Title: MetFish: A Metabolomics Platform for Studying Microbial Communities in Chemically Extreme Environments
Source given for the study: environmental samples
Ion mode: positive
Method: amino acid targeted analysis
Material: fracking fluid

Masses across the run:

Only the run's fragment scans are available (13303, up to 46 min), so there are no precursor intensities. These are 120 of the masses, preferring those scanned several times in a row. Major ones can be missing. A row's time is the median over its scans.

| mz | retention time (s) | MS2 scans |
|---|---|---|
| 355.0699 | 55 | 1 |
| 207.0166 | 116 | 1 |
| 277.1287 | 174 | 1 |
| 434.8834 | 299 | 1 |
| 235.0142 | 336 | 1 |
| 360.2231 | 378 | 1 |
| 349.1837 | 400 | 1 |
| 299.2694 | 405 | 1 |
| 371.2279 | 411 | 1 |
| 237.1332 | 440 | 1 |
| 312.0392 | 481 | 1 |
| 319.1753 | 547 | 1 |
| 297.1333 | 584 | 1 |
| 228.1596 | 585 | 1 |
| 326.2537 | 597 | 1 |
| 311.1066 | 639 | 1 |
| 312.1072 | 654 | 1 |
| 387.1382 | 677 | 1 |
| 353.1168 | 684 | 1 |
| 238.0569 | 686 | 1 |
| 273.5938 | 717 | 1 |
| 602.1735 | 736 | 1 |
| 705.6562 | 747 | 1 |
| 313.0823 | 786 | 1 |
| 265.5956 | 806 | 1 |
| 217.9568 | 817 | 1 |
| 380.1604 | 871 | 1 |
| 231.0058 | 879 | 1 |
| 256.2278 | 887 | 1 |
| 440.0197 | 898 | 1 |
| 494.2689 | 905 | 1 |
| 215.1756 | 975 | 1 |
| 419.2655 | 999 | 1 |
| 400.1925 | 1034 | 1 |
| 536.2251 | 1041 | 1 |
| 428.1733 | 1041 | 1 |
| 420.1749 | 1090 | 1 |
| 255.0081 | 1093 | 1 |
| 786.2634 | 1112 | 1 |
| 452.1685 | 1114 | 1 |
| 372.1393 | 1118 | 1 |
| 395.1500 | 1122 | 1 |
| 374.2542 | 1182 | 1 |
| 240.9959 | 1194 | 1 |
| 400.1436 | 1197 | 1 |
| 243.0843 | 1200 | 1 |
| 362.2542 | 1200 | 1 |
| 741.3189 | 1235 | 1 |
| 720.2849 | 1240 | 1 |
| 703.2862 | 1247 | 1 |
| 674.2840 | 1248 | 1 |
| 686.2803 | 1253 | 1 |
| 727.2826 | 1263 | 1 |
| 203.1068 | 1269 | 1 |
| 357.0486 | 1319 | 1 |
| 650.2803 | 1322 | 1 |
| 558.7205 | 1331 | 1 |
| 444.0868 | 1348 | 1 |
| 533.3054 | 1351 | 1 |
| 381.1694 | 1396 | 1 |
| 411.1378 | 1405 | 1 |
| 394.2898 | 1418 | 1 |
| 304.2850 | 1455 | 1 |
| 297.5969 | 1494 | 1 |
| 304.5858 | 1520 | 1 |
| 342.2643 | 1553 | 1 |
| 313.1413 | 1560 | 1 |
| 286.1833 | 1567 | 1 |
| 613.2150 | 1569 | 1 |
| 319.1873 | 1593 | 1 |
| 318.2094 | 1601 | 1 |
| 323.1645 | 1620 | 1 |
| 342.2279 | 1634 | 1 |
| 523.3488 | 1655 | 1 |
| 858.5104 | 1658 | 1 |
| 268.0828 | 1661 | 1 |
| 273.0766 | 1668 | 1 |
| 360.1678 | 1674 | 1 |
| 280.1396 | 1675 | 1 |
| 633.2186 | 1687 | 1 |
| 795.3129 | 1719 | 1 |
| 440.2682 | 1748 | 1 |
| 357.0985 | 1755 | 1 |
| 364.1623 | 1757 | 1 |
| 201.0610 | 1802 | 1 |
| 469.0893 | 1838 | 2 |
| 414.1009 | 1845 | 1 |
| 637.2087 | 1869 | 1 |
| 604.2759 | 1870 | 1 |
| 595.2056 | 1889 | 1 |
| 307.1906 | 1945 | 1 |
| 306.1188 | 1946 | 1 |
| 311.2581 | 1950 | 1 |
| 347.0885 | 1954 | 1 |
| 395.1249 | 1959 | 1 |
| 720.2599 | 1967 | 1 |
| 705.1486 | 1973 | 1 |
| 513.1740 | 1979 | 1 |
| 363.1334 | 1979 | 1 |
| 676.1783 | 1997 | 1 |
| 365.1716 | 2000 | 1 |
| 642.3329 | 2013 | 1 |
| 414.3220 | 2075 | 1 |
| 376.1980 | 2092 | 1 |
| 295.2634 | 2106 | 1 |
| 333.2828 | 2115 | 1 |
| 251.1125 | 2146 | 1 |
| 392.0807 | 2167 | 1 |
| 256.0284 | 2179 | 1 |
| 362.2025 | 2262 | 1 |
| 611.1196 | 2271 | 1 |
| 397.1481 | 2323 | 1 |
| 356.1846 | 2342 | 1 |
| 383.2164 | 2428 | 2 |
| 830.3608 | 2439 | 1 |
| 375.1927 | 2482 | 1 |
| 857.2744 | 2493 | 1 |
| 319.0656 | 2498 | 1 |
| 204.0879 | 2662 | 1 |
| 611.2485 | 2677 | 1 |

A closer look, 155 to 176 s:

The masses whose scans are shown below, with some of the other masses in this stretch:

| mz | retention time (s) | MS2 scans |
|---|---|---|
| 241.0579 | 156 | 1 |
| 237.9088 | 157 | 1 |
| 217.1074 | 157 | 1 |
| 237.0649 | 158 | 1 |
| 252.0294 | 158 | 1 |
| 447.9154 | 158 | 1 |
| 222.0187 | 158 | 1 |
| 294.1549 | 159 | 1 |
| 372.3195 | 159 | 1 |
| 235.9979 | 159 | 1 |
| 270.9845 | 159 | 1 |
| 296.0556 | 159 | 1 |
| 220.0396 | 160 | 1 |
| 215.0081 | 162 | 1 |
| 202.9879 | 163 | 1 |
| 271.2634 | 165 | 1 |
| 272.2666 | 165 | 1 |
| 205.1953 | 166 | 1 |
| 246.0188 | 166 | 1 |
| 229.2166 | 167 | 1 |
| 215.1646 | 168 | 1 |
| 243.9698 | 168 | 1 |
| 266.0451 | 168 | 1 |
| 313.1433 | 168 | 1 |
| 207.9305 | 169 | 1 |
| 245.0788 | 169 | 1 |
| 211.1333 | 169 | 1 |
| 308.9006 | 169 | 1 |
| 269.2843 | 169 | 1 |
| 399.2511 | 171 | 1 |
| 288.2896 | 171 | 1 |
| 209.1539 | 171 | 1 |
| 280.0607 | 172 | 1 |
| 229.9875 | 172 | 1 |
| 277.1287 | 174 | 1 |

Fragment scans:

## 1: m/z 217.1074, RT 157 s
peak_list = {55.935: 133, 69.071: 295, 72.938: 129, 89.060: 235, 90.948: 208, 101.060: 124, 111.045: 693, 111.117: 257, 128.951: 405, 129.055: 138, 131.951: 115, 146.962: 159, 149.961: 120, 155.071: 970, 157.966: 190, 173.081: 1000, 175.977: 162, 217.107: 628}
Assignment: Ion formula probably C10H17O5+.
Assigned peaks: 69.071 C5H9+; 89.060 C4H9O2+; 101.060 C5H9O2+; 111.045 C6H7O2+; 111.117 C8H15+; 129.055 C6H9O3+ (C4H8O2 lost); 155.071 C8H11O3+ (C2H6O2 lost); 173.081 C8H13O4+ (C2H4O lost); 217.107 precursor

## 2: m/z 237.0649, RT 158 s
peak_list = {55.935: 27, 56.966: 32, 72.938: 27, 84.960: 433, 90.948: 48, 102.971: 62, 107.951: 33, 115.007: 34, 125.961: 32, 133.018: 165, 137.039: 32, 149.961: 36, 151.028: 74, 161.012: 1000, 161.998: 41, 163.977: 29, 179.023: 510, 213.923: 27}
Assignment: Likely calcium adduct ion: CaC7H17O6+.

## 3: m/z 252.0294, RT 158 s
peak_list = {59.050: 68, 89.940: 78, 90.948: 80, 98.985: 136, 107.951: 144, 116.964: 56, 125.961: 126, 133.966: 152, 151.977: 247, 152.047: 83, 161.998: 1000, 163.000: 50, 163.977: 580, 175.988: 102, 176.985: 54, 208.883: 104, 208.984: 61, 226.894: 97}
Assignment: Reads as inorganic or metal-containing ion.

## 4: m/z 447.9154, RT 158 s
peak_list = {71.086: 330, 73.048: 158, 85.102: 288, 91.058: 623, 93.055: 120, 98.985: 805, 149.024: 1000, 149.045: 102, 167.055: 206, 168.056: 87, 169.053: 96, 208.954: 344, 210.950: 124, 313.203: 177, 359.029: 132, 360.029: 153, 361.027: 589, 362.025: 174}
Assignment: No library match. Formula: undetermined. By mass alone: 93.055 C3H9O3+, 85.102 C6H13+, 71.086 C5H11+.

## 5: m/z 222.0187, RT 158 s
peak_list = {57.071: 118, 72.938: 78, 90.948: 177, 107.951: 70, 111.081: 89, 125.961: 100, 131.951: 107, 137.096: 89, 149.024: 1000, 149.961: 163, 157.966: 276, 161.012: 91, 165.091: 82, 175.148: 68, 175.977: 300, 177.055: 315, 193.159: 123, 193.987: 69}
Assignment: Likely iron adduct ion: FeC6H14O5+.

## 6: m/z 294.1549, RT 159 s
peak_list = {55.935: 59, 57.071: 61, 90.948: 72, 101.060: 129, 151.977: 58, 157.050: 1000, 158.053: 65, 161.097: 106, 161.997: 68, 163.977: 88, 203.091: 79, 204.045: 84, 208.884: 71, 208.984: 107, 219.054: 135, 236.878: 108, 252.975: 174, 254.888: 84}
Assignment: Tentatively Triethyl citrate, CCOC(=O)CC(O)(CC(=O)OCC)C(=O)OCC (C12H20O7, [M+NH4]+).
Structure candidates for C12H20O7 [M+NH4]+, most likely first: 56% Triethyl citrate, CCOC(=O)CC(O)(CC(=O)OCC)C(=O)OCC; 44% other
Assigned peaks: 57.071 C4H9+; 101.060 C5H9O2+; 157.050 C7H9O4+; 161.097 C11H13O+

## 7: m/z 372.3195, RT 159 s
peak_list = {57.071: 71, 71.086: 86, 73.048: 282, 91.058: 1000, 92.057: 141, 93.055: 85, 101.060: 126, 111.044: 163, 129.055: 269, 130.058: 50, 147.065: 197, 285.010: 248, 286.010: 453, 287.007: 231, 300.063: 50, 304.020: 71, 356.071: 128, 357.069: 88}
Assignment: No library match. Formula: undetermined. By mass alone: 111.044 C6H7O2+, 101.060 C5H9O2+, 93.055 C3H9O3+, 71.086 C5H11+, 57.071 C4H9+.

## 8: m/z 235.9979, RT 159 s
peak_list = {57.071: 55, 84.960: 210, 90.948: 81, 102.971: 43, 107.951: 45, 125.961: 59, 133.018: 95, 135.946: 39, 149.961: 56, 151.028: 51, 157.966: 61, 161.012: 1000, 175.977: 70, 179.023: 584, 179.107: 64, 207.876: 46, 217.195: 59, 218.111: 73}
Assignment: Likely calcium adduct ion: CaC7H9O5Na+.

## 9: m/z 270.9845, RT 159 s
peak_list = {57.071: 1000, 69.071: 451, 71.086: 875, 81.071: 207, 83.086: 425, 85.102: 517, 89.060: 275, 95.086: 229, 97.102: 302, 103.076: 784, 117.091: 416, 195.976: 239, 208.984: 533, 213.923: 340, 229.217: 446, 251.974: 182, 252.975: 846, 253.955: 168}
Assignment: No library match. Formula: undetermined. Precursor loses H2O to 252.975. By mass alone: 69.071 C5H9+, 57.071 C4H9+.

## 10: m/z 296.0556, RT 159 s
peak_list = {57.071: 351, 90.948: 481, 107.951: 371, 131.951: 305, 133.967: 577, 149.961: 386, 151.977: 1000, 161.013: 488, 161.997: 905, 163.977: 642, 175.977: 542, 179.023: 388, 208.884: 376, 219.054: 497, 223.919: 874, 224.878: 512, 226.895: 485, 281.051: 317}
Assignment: Likely iron adduct ion: FeC8H17N4O3Na+.

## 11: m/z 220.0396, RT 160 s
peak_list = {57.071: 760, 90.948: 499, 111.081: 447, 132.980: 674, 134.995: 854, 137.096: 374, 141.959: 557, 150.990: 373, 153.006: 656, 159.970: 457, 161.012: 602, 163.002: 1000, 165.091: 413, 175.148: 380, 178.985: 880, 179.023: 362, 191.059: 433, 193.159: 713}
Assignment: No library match. Formula: undetermined. By mass alone: 57.071 C4H9+.

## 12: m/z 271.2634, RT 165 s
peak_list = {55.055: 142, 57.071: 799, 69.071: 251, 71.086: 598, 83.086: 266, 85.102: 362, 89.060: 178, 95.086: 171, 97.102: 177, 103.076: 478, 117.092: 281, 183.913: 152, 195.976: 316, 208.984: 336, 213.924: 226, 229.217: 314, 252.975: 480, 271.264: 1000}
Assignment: Ion C17H35O2+, likely [M+H]+ of C17H34O2; structure open. Class: Fatty Acyls.
Structure candidates for C17H34O2 [M+H]+, most likely first: 36% Methyl hexadecanoate, CCCCCCCCCCCCCCCC(=O)OC; 64% other
Assigned peaks: 55.055 C4H7+; 57.071 C4H9+; 69.071 C5H9+; 71.086 C5H11+; 83.086 C6H11+; 85.102 C6H13+; 95.086 C7H11+; 97.102 C7H13+; 103.076 C5H11O2+; 117.092 C6H13O2+; 229.217 C14H29O2+ (C3H6 lost); 271.264 precursor

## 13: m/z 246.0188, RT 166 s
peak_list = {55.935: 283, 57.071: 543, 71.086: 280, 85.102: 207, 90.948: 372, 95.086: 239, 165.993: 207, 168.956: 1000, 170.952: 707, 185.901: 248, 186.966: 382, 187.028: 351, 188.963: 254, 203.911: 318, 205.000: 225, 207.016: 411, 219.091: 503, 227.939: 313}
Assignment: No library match. Formula: undetermined.

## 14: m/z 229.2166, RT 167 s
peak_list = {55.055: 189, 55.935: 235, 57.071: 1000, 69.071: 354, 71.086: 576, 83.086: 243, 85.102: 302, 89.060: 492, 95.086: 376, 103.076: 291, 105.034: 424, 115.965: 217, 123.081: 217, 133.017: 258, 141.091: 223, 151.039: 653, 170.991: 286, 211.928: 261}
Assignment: Ion C14H29O2+, likely [M+H]+ of C14H28O2; structure open.
Assigned peaks: 55.055 C4H7+; 57.071 C4H9+; 69.071 C5H9+; 71.086 C5H11+; 83.086 C6H11+; 85.102 C6H13+; 95.086 C7H11+; 103.076 C5H11O2+

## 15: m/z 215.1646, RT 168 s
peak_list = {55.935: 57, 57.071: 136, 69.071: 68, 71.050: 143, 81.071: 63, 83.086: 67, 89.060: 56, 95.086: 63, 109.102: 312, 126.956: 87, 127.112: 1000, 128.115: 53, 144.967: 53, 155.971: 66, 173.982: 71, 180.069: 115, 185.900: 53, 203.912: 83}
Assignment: Ion C12H23O3+, likely [M+H]+ of C12H22O3; structure open.
Assigned peaks: 57.071 C4H9+; 69.071 C5H9+; 71.050 C4H7O+; 81.071 C6H9+; 83.086 C6H11+; 95.086 C7H11+; 109.102 C8H13+; 127.112 C8H15O+ (C4H8O2 lost)

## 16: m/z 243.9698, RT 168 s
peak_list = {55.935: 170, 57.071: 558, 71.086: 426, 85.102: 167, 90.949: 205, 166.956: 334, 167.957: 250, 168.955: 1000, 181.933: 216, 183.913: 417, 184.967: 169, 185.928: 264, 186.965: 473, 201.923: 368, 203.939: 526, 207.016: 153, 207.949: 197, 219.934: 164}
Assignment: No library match. Formula: undetermined. Precursor loses 2 H2O to 207.949, C3H6 to 201.923.

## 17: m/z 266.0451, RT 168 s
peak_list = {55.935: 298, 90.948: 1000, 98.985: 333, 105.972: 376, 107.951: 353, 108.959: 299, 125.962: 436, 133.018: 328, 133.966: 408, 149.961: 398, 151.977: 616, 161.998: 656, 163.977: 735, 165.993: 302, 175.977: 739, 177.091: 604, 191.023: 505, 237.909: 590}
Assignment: Reads as inorganic or metal-containing ion.

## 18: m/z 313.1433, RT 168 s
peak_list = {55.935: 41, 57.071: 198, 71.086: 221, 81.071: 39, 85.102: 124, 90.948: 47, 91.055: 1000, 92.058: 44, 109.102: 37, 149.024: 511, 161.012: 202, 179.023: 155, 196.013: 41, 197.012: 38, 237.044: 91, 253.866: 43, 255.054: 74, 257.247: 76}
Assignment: Tentatively Benzyl butyl phthalate, CCCCOC(=O)c1ccccc1C(=O)OCc1ccccc1 or a related isomer (C19H20O4, [M+H]+). Class: Benzene and substituted derivatives.
Assigned peaks: 57.071 C4H9+; 71.086 C5H11+; 85.102 C6H13+; 91.055 C7H7+; 149.024 C8H5O3+

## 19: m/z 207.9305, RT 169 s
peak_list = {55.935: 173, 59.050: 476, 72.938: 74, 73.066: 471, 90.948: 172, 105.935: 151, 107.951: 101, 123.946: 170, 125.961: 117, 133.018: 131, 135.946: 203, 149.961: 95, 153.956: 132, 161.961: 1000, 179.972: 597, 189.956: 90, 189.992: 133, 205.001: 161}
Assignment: Reads as inorganic or metal-containing ion.

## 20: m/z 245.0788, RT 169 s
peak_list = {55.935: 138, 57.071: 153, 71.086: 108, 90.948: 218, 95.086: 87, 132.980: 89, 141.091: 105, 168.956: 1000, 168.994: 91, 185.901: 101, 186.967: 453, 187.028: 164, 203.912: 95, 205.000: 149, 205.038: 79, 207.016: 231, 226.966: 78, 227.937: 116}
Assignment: The ion is C12H14NaO4+. Another ion of the same compound would help confirm this. Much of the strong signal is not assigned to this ion.

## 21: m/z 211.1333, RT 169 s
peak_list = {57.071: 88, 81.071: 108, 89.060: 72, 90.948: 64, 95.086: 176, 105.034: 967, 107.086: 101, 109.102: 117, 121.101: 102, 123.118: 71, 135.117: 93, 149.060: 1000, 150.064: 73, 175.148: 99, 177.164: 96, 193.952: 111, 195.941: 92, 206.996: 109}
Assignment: Ion C12H19O3+, likely [M+H]+ of C12H18O3; structure open.
Assigned peaks: 57.071 C4H9+; 81.071 C6H9+; 95.086 C7H11+; 105.034 C7H5O+; 107.086 C8H11+; 109.102 C8H13+; 121.101 C9H13+ (C3H6O3 lost); 123.118 C9H15+ (C3H4O3 lost); 135.117 C10H15+ (C2H4O3 lost); 149.060 C9H9O2+

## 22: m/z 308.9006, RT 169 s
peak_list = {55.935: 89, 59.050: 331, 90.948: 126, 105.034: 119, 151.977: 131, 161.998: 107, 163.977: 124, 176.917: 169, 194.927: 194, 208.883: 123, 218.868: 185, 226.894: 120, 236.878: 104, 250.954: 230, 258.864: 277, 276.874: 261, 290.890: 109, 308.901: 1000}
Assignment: Reads as inorganic or metal-containing ion.

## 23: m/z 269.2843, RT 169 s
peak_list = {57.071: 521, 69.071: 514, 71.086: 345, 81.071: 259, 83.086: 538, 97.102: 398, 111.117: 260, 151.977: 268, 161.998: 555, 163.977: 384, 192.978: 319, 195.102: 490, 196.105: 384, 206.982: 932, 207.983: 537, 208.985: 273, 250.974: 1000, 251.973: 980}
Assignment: Ion C18H37O+, likely [M+H]+ of C18H36O; structure open. Much of the strong signal is not assigned to this ion.

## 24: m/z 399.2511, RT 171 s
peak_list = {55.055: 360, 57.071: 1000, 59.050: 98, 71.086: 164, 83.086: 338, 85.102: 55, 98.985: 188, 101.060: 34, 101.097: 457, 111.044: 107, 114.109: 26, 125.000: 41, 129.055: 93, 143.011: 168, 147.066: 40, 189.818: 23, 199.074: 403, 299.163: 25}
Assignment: [M+H]+, C18H39O7P, CCCCOCCOP(=O)(OCCOCCCC)OCCOCCCC, Tri(butoxyethyl)phosphate [level 2]. Belongs to Organic acids and derivatives / Organic phosphoric acids and derivatives.
Assigned peaks: 55.055 C4H7+; 57.071 C4H9+; 59.050 C3H7O+; 83.086 C6H11+; 98.985 H4O4P+; 101.097 C6H13O+; 125.000 C2H6O4P+; 143.011 C2H8O5P+; 199.074 C6H16O5P+; 299.163 C12H28O6P+

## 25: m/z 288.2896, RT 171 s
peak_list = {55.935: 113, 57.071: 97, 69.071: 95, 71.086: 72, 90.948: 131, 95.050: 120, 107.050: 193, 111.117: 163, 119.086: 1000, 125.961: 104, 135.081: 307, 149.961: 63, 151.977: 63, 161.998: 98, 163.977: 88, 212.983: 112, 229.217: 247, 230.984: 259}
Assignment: Ion C17H38NO2+, likely [M+NH4]+ of C17H34O2; structure open.

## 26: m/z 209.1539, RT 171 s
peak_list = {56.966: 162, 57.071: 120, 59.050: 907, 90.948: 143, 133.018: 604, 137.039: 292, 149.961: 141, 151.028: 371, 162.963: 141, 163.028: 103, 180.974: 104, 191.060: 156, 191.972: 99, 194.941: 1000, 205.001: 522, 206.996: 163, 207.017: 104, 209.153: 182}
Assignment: Ion C13H21O2+, likely [M+H]+ of C13H20O2; structure open. Much of the strong signal is not assigned to this ion.

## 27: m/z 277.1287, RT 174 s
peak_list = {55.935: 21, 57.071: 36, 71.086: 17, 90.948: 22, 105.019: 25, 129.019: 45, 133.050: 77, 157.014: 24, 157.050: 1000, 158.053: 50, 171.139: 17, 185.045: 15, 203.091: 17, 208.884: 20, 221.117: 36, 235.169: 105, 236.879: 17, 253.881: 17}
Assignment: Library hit: Triethyl citrate; C12H20O7; [M+H]+; CCOC(=O)CC(O)(CC(=O)OCC)C(=O)OCC. Belongs to Organic acids and derivatives / Carboxylic acids and derivatives.
Assigned peaks: 105.019 C3H5O4+; 129.019 C5H5O4+; 133.050 C5H9O4+; 157.050 C7H9O4+

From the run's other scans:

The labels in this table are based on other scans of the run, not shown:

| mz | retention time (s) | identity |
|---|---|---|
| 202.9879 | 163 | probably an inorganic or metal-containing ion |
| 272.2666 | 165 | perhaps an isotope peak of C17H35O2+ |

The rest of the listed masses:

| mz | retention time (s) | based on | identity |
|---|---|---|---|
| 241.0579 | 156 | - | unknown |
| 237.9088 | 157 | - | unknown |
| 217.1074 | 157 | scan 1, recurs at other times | tentatively C10H17O5+ (perhaps background, or a peak's tail) |
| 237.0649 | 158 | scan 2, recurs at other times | probably a calcium adduct ion (perhaps background, or a peak's tail) |
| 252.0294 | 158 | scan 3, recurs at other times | probably an inorganic or metal-containing ion (perhaps background, or a peak's tail) |
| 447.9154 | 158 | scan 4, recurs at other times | unknown (perhaps background, or a peak's tail) |
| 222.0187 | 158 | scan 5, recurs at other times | probably an iron adduct ion (perhaps background, or a peak's tail) |
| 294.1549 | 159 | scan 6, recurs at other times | tentatively Triethyl citrate, C12H20O7 [M+NH4]+, usually a lab contaminant (perhaps background, or a peak's tail) |
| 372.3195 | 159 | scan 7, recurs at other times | unknown (perhaps background, or a peak's tail) |
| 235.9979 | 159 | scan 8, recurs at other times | probably a calcium adduct ion (perhaps background, or a peak's tail) |
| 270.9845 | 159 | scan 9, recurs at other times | unknown (perhaps background, or a peak's tail) |
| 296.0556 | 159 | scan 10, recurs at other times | probably an iron adduct ion (perhaps background, or a peak's tail) |
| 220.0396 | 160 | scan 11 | unknown |
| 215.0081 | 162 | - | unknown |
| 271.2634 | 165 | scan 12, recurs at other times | probably C17H34O2 [M+H]+ (perhaps background, or a peak's tail) |
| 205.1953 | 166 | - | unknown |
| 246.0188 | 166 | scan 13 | unknown |
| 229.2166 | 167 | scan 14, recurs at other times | probably C14H28O2 [M+H]+ (perhaps background, or a peak's tail) |
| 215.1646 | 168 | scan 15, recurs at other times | probably C12H22O3 [M+H]+ (perhaps background, or a peak's tail) |
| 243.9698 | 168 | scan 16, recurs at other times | unknown (perhaps background, or a peak's tail) |
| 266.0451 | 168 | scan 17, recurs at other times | probably an inorganic or metal-containing ion (perhaps background, or a peak's tail) |
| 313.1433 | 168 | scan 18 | tentatively Benzyl butyl phthalate or an isomer, C19H20O4 [M+H]+, usually a lab contaminant |
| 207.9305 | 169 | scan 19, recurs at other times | probably an inorganic or metal-containing ion (perhaps background, or a peak's tail) |
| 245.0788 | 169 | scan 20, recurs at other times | probably C12H14NaO4+ (the spectrum may be mixed) (perhaps background, or a peak's tail) |
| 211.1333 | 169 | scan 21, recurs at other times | probably C12H18O3 [M+H]+ (perhaps background, or a peak's tail) |
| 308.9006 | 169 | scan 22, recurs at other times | probably an inorganic or metal-containing ion (perhaps background, or a peak's tail) |
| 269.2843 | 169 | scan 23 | probably C18H36O [M+H]+ (the spectrum may be mixed) |
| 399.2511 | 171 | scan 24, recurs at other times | putatively Tri(butoxyethyl)phosphate, C18H39O7P [M+H]+, usually a lab contaminant (perhaps background, or a peak's tail) |
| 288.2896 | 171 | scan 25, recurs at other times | probably C17H34O2 [M+NH4]+ (perhaps background, or a peak's tail) |
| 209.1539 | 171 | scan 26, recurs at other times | probably C13H20O2 [M+H]+ (the spectrum may be mixed) (perhaps background, or a peak's tail) |
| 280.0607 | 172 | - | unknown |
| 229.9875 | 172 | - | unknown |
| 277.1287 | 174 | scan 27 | putatively Triethyl citrate, C12H20O7 [M+H]+, usually a lab contaminant |